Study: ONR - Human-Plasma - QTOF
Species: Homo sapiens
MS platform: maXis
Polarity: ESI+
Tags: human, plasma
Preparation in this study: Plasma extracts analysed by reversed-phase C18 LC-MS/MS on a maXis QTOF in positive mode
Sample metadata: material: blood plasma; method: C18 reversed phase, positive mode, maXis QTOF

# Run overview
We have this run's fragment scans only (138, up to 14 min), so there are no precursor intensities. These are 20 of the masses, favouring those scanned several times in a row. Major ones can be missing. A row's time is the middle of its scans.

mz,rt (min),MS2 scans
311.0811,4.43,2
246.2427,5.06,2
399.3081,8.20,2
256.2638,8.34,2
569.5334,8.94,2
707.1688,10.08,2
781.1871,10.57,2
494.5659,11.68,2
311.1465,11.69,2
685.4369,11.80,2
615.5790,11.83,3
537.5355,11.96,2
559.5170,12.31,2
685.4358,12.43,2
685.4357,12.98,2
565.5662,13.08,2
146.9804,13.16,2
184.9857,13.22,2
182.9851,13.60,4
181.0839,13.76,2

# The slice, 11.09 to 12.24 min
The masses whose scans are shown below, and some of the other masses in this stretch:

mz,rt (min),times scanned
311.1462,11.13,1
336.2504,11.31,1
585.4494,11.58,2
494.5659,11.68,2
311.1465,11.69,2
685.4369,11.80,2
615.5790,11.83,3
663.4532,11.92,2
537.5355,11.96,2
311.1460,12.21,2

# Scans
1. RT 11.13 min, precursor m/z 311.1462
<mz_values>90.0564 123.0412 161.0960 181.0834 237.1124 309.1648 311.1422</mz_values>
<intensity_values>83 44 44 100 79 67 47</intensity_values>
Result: Best ion formula, uncertain: C14H24NaO6+.
Peaks:
- m/z 237.1124 C13H17O4+
- m/z 181.0834 C8H14NaO3+
- m/z 161.0960 C11H13O+
- m/z 123.0412 C5H8NaO2+

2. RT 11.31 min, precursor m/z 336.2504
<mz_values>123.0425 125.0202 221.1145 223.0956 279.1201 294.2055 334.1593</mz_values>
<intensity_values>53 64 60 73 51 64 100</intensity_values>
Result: Best ion formula, uncertain: C18H35NNaO3+.
Peaks:
- m/z 294.2055 C15H29NNaO3+ loss of C3H6
- m/z 221.1145 C11H18NaO3+
- m/z 125.0202 C4H6NaO3+
- m/z 123.0425 C5H8NaO2+

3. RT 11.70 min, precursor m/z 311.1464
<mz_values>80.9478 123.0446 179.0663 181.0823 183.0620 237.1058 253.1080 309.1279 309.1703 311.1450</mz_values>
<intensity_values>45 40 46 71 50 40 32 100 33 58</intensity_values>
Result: Best ion formula, uncertain: C14H24NaO6+. This scan alone may not settle the call.

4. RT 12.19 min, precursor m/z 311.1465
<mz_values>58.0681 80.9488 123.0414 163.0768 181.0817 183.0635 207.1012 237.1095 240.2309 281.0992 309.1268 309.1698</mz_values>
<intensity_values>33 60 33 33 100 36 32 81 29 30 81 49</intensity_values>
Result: Best ion formula, uncertain: C14H24NaO6+. The call may need more than this one scan.

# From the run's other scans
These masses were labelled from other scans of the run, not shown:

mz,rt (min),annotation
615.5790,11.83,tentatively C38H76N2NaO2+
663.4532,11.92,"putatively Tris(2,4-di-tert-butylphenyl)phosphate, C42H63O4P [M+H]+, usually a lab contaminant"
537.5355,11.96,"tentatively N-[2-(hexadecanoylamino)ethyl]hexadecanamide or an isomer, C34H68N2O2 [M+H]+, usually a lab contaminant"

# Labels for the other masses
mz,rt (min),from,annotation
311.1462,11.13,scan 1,tentatively C14H24NaO6+
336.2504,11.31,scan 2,tentatively C18H35NNaO3+
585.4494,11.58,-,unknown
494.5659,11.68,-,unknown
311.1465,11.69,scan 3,tentatively C14H24NaO6+
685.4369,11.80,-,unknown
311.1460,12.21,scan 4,tentatively C14H24NaO6+